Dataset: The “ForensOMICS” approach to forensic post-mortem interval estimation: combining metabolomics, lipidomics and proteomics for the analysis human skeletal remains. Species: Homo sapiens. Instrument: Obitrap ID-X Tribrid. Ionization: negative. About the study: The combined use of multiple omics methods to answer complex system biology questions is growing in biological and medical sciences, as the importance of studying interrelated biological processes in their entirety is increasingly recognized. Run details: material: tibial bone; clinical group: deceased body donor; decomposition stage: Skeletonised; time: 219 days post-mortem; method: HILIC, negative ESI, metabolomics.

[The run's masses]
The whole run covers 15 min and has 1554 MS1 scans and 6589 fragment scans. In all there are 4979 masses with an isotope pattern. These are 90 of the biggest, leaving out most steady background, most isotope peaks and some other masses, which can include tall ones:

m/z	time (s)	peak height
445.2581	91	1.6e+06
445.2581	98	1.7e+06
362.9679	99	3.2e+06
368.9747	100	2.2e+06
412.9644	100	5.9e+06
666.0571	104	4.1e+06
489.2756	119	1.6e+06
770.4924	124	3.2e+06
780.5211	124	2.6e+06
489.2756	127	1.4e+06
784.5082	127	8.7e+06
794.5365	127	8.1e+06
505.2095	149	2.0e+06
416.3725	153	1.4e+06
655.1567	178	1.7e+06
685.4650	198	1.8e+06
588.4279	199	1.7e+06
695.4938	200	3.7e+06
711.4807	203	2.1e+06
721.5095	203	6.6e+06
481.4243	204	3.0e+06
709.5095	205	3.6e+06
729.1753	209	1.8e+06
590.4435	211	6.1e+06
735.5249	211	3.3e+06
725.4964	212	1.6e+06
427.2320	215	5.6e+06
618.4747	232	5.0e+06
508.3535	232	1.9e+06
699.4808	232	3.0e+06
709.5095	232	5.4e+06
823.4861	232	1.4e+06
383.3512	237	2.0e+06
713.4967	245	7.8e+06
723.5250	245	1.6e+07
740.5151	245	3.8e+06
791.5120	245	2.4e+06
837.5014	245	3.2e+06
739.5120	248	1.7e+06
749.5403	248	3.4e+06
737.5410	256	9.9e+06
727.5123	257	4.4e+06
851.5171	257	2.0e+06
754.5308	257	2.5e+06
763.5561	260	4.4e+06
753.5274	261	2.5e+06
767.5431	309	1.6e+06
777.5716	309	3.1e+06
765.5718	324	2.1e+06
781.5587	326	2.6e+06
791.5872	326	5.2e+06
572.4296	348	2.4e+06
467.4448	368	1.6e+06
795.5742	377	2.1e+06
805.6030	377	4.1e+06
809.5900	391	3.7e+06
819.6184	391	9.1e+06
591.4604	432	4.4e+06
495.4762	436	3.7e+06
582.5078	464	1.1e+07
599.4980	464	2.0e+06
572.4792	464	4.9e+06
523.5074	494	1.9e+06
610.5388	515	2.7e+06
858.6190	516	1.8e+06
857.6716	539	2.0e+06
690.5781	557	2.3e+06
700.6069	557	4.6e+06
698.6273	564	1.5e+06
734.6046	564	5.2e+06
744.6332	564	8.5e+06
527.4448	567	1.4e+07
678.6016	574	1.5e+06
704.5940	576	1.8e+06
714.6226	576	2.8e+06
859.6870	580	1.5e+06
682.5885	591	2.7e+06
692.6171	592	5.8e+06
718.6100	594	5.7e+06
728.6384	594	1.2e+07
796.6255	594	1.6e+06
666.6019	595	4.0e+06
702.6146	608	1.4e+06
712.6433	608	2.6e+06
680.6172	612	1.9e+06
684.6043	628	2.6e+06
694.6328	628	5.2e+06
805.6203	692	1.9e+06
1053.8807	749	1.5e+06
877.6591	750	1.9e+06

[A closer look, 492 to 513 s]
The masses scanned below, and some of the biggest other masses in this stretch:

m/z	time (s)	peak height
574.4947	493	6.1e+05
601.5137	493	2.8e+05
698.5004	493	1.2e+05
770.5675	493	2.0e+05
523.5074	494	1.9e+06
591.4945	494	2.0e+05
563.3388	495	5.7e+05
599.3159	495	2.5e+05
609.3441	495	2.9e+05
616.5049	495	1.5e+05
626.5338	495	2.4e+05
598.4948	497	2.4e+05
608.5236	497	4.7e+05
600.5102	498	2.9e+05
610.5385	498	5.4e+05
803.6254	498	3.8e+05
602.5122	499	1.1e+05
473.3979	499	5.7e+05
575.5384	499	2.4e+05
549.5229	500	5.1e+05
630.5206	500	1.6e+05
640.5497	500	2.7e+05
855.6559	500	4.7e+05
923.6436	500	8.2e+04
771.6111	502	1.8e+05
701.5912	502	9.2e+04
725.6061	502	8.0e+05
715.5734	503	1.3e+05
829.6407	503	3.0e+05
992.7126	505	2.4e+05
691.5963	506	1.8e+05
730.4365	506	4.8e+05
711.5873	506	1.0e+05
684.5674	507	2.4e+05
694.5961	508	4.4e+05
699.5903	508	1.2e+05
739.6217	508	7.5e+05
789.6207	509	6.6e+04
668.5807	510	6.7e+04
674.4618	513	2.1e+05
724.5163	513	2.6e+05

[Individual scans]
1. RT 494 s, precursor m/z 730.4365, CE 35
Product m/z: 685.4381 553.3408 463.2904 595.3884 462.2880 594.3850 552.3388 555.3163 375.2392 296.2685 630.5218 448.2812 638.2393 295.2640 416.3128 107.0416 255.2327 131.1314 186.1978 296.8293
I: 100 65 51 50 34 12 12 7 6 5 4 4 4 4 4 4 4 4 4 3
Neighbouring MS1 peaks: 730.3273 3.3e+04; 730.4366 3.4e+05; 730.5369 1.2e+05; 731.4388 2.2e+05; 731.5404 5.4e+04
Formula candidates: C37H64NO13-, score 0.22.

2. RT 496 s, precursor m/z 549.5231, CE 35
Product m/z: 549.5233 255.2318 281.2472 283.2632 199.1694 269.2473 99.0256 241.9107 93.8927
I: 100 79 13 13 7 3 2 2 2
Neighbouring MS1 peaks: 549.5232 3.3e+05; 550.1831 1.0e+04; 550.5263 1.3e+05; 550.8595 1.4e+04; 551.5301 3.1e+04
Likely formula C36H70O3 ([M-H]-, ion C36H69O3-).
Peaks:
  m/z 549.5233 C36H69O3- precursor
  m/z 283.2632 C18H35O2-
  m/z 281.2472 C18H33O2-
  m/z 255.2318 C16H31O2-
  m/z 199.1694 C12H23O2-
Candidates for C36H70O3 [M-H]-, with the chance of each:
  18-hydroxyoctadecyl (Z)-octadec-9-enoate, CCCCCCCCC=CCCCCCCCC(=O)OCCCCCCCCCCCCCCCCCCO (8%)
  [(Z,12R)-12-hydroxyoctadec-9-enyl] octadecanoate, CCCCCCCCCCCCCCCCCC(=O)OCCCCCCCCC=CCC(O)CCCCCC (8%)
  hexadecanoyl icosanoate, CCCCCCCCCCCCCCCCCCCC(=O)OC(=O)CCCCCCCCCCCCCCC (5%)
  octadecanoyl octadecanoate, CCCCCCCCCCCCCCCCCC(=O)OC(=O)CCCCCCCCCCCCCCCCC (4%)
  other (75%)

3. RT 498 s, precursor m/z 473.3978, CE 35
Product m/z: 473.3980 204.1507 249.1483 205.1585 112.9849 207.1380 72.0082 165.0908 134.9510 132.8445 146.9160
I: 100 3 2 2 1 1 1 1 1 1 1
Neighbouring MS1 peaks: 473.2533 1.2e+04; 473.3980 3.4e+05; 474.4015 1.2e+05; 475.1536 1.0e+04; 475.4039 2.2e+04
Likely formula C31H54O3 ([M-H]-, ion C31H53O3-). Class: Benzene and substituted derivatives.
Peaks:
  m/z 473.3980 C31H53O3- precursor
  m/z 249.1483 C15H21O3-
  m/z 207.1380 C13H19O2-
  m/z 205.1585 C14H21O-
  m/z 165.0908 C10H13O2-
Candidates for C31H54O3 [M-H]-, with the chance of each:
  hexadecyl 3,5-ditert-butyl-4-hydroxybenzoate, CCCCCCCCCCCCCCCCOC(=O)c1cc(C(C)(C)C)c(O)c(C(C)(C)C)c1 (31%)
  other (69%)

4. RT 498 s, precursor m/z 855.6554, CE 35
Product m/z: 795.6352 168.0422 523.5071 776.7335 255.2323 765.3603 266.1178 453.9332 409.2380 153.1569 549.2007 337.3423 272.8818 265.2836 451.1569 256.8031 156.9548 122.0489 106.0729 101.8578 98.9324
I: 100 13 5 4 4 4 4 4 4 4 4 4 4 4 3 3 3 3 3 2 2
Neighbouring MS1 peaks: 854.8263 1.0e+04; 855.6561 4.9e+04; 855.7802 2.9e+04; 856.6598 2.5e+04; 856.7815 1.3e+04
Level 3: SM 42:3;O2 | C47H91N2O6P | [M+HCOO]-. Sum composition; the individual chains are not resolved.
Peaks:
  m/z 795.6352 C46H88N2O6P- (loss of C2H4O2)
  m/z 255.2323 C16H31O2-
  m/z 168.0422 C4H11NO4P-

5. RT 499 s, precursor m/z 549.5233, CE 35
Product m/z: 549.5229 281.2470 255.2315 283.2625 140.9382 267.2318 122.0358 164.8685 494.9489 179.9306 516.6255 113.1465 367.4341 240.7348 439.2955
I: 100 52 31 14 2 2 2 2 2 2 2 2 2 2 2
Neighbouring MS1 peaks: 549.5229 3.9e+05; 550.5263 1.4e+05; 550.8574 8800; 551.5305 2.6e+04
Likely formula C36H70O3 ([M-H]-, ion C36H69O3-).
Peaks:
  m/z 549.5229 C36H69O3- precursor
  m/z 283.2625 C18H35O2-
  m/z 281.2470 C18H33O2-
  m/z 267.2318 C17H31O2-
  m/z 255.2315 C16H31O2-
Candidates for C36H70O3 [M-H]-, with the chance of each:
  18-hydroxyoctadecyl (Z)-octadec-9-enoate, CCCCCCCCC=CCCCCCCCC(=O)OCCCCCCCCCCCCCCCCCCO (8%)
  [(Z,12R)-12-hydroxyoctadec-9-enyl] octadecanoate, CCCCCCCCCCCCCCCCCC(=O)OCCCCCCCCC=CCC(O)CCCCCC (8%)
  hexadecanoyl icosanoate, CCCCCCCCCCCCCCCCCCCC(=O)OC(=O)CCCCCCCCCCCCCCC (5%)
  octadecanoyl octadecanoate, CCCCCCCCCCCCCCCCCC(=O)OC(=O)CCCCCCCCCCCCCCCCC (4%)
  other (75%)

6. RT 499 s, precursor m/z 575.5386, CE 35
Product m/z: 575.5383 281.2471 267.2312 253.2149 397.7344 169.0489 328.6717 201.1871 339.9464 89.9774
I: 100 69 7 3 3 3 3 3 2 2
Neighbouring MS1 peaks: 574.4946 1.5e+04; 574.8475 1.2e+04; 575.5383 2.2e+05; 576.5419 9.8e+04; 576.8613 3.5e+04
Tentative composition C38H71O3-. A better scan would help confirm this.
Peaks:
  m/z 575.5383 C38H71O3- precursor
  m/z 281.2471 C18H33O2-
  m/z 267.2312 C17H31O2-
  m/z 253.2149 C16H29O2-
Candidates for C38H72O3 [M-H]-, with the chance of each:
  [(E)-20-hydroxyicos-8-enyl] (E)-octadec-9-enoate, CCCCCCCCC=CCCCCCCCC(=O)OCCCCCCCC=CCCCCCCCCCCCO (11%)
  2-[(Z)-octadec-9-enoxy]ethyl (Z)-octadec-9-enoate, CCCCCCCCC=CCCCCCCCCOCCOC(=O)CCCCCCCC=CCCCCCCCC (7%)
  CCCCCCC(O)CC=CCCCCCCCC(=O)OCC=C(C)CCCC(C)CCCC(C)CCCC(C)C (4%)
  [(Z)-octadec-9-enoyl] icosanoate, CCCCCCCCC=CCCCCCCCC(=O)OC(=O)CCCCCCCCCCCCCCCCCCC (4%)
  other (74%)

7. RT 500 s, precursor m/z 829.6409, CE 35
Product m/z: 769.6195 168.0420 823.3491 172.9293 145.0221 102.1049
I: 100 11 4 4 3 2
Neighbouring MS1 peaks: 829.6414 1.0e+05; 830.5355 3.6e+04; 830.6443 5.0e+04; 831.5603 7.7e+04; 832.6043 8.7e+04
sphingomyelin; SM 40:2;O2; C45H89N2O6P; [M+HCOO]-.
Peaks:
  m/z 769.6195 C44H86N2O6P- (loss of C2H4O2)
  m/z 168.0420 C4H11NO4P-

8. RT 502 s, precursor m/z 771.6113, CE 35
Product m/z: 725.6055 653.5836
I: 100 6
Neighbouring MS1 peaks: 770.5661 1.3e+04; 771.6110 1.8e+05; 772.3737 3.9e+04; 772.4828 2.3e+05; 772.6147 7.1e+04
Tentative composition C48H83O7-. Another ion of the same compound would help confirm this.
Peaks:
  m/z 725.6055 C47H81O5- (loss of CH2O2)
  m/z 653.5836 C44H77O3-

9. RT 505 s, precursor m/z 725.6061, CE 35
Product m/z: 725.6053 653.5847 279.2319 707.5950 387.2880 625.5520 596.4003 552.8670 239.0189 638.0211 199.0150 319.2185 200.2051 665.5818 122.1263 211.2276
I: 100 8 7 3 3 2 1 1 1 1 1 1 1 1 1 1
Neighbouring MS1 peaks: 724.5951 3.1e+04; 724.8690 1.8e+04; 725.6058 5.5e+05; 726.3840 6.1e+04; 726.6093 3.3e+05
Tentative composition C47H81O5-. A better scan would help confirm this.
Peaks:
  m/z 725.6053 C47H81O5- precursor
  m/z 707.5950 C47H79O4- (loss of H2O)
  m/z 665.5818 C45H77O3- (loss of C2H4O2)
  m/z 653.5847 C44H77O3- (loss of C3H4O2)
  m/z 625.5520 C42H73O3-
  m/z 387.2880 C25H39O3-
  m/z 279.2319 C18H31O2-

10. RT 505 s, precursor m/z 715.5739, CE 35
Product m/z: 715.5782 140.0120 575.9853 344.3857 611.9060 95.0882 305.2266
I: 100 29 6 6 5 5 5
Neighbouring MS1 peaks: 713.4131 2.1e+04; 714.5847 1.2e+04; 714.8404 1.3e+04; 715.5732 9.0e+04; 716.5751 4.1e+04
Tentative composition C40H80N2O6P-.
Peaks:
  m/z 715.5782 C40H80N2O6P- precursor
  m/z 140.0120 C2H7NO4P-

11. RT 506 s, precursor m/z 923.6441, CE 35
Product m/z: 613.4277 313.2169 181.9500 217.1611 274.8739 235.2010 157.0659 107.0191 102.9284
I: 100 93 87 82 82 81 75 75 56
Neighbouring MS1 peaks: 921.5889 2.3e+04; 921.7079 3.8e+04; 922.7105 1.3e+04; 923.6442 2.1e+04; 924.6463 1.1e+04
Appears at about the same time as scan 4, and together they fit one molecule, C47H91N2O6P, as [M+HCOO]- there and [M+HCOO+HCOONa]- here. The ion is then C49H93N2NaO10P-.
Peaks:
  m/z 313.2169 C21H29O2-
  m/z 235.2010 C11H27N2O3-
  m/z 217.1611 C15H21O-
  m/z 181.9500 C2HNO7P-
  m/z 157.0659 C11H9O-

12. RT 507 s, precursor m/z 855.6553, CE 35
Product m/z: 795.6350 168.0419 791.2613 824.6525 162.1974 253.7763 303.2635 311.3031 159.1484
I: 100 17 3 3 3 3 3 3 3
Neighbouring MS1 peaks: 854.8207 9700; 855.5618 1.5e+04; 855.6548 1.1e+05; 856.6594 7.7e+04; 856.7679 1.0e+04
sphingomyelin; SM 42:3;O2; C47H91N2O6P; [M+HCOO]-.
Peaks:
  m/z 795.6350 C46H88N2O6P- (loss of C2H4O2)
  m/z 168.0419 C4H11NO4P-

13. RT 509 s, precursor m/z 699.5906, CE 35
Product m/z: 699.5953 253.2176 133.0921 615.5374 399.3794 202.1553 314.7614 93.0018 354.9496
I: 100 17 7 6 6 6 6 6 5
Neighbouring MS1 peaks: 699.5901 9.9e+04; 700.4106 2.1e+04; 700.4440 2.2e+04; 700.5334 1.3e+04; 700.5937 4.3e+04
Tentative composition C45H79O5-.
Peaks:
  m/z 699.5953 C45H79O5- precursor
  m/z 615.5374 C40H71O4- (loss of C5H8O)
  m/z 399.3794 C25H51O3-
  m/z 253.2176 C16H29O2-

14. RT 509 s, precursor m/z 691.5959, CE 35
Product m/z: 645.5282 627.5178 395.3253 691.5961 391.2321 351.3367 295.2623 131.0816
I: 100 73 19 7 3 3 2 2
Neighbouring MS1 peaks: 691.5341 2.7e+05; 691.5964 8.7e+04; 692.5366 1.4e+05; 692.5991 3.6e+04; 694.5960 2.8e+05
Ion formula C42H79N2O5-; adduct and structure open. Class: Carboxylic acids and derivatives.
Peaks:
  m/z 691.5961 C42H79N2O5- precursor
  m/z 395.3253 C23H43N2O3-

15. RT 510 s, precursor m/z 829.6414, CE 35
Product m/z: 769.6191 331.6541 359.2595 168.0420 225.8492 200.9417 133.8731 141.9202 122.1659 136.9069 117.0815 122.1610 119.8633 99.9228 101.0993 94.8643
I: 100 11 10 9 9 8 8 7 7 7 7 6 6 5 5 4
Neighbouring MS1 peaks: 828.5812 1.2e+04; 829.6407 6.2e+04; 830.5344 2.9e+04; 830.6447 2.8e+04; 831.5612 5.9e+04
Level 3: SM 40:2;O2 | C45H89N2O6P | [M+HCOO]-. Only the total of carbons and double bonds is known.
Peaks:
  m/z 769.6191 C44H86N2O6P- (loss of C2H4O2)
  m/z 168.0420 C4H11NO4P-

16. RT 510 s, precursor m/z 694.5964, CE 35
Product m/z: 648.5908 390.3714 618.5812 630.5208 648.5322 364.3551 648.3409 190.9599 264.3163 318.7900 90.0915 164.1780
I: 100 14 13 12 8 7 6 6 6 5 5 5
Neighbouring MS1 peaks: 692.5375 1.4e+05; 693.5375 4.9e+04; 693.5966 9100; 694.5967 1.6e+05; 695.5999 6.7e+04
Ion formula C42H80NO6-; adduct and structure open.
Peaks:
  m/z 648.5908 C41H78NO4- (loss of CH2O2)
  m/z 618.5812 C40H76NO3- (loss of C2H4O3)
  m/z 390.3714 C26H48NO-
  m/z 364.3551 C24H46NO-
  m/z 90.0915 C4H12NO-

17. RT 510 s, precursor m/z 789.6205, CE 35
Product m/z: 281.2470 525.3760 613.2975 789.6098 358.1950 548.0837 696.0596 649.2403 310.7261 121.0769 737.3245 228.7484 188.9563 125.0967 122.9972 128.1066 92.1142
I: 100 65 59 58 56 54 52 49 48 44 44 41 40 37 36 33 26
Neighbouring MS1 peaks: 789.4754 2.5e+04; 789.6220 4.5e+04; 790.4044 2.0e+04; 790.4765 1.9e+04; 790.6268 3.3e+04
Ion formula C48H85O8-; adduct and structure open. A better scan would help confirm this. Much of the strong signal is not assigned to this ion.

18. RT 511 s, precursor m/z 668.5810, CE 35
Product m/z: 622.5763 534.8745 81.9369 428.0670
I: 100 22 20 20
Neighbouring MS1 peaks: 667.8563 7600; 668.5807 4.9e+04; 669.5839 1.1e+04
Tentative composition C40H78NO6-.
Peaks:
  m/z 622.5763 C39H76NO4- (loss of CH2O2)

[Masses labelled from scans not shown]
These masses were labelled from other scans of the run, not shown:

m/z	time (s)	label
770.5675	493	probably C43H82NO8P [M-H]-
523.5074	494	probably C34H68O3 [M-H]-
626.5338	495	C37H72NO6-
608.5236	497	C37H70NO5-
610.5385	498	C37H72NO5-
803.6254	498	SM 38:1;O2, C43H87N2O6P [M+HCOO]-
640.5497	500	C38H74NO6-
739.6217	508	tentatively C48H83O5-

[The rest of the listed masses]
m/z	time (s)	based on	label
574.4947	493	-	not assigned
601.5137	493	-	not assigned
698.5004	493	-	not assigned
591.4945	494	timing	probably [M-H+HCOONa]- of the molecule that gives 523.5074 (C34H68O3)
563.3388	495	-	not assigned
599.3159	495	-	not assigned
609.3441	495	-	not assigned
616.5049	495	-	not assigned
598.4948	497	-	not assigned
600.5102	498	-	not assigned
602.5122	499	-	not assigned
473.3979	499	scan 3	probably C31H54O3 [M-H]-
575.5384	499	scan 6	tentatively C38H71O3-
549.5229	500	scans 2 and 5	probably C36H70O3 [M-H]-
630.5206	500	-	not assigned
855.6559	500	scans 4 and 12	SM 42:3;O2, C47H91N2O6P [M+HCOO]-
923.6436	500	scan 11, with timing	probably [M+HCOO+HCOONa]- of the molecule that gives 855.6559 (SM 42:3;O2)
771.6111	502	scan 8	tentatively C48H83O7-
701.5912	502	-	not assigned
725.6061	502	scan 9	tentatively C47H81O5-
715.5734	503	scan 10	tentatively C40H80N2O6P-
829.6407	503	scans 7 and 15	SM 40:2;O2, C45H89N2O6P [M+HCOO]-
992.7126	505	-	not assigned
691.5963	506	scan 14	C42H79N2O5-
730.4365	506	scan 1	not assigned
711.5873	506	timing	probably [M+NO3]- of the molecule that gives 694.5961 (C41H79NO4)
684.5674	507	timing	probably [M+Cl]- of the molecule that gives 694.5961 (C41H79NO4)
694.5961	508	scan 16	C42H80NO6-, which with 684.5674 and 711.5873 fits [M+HCOO]- of C41H79NO4
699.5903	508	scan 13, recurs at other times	tentatively C45H79O5- (perhaps background, or a peak's tail)
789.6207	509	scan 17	probably C48H85O8- (the spectrum may be mixed)
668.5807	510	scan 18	tentatively C40H78NO6-
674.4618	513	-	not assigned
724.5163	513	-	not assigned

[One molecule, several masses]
- At 494 s, 2 masses probably come from one molecule, C34H68O3: 523.5074 [M-H]- and 591.4945 [M-H+HCOONa]-.
- At 500 s, 2 masses probably come from one molecule, SM 42:3;O2 (C47H91N2O6P): 855.6559 [M+HCOO]- and 923.6436 [M+HCOO+HCOONa]-.
- At 508 s, 3 masses probably come from one molecule, C41H79NO4: 694.5961 [M+HCOO]-, 684.5674 [M+Cl]- and 711.5873 [M+NO3]-.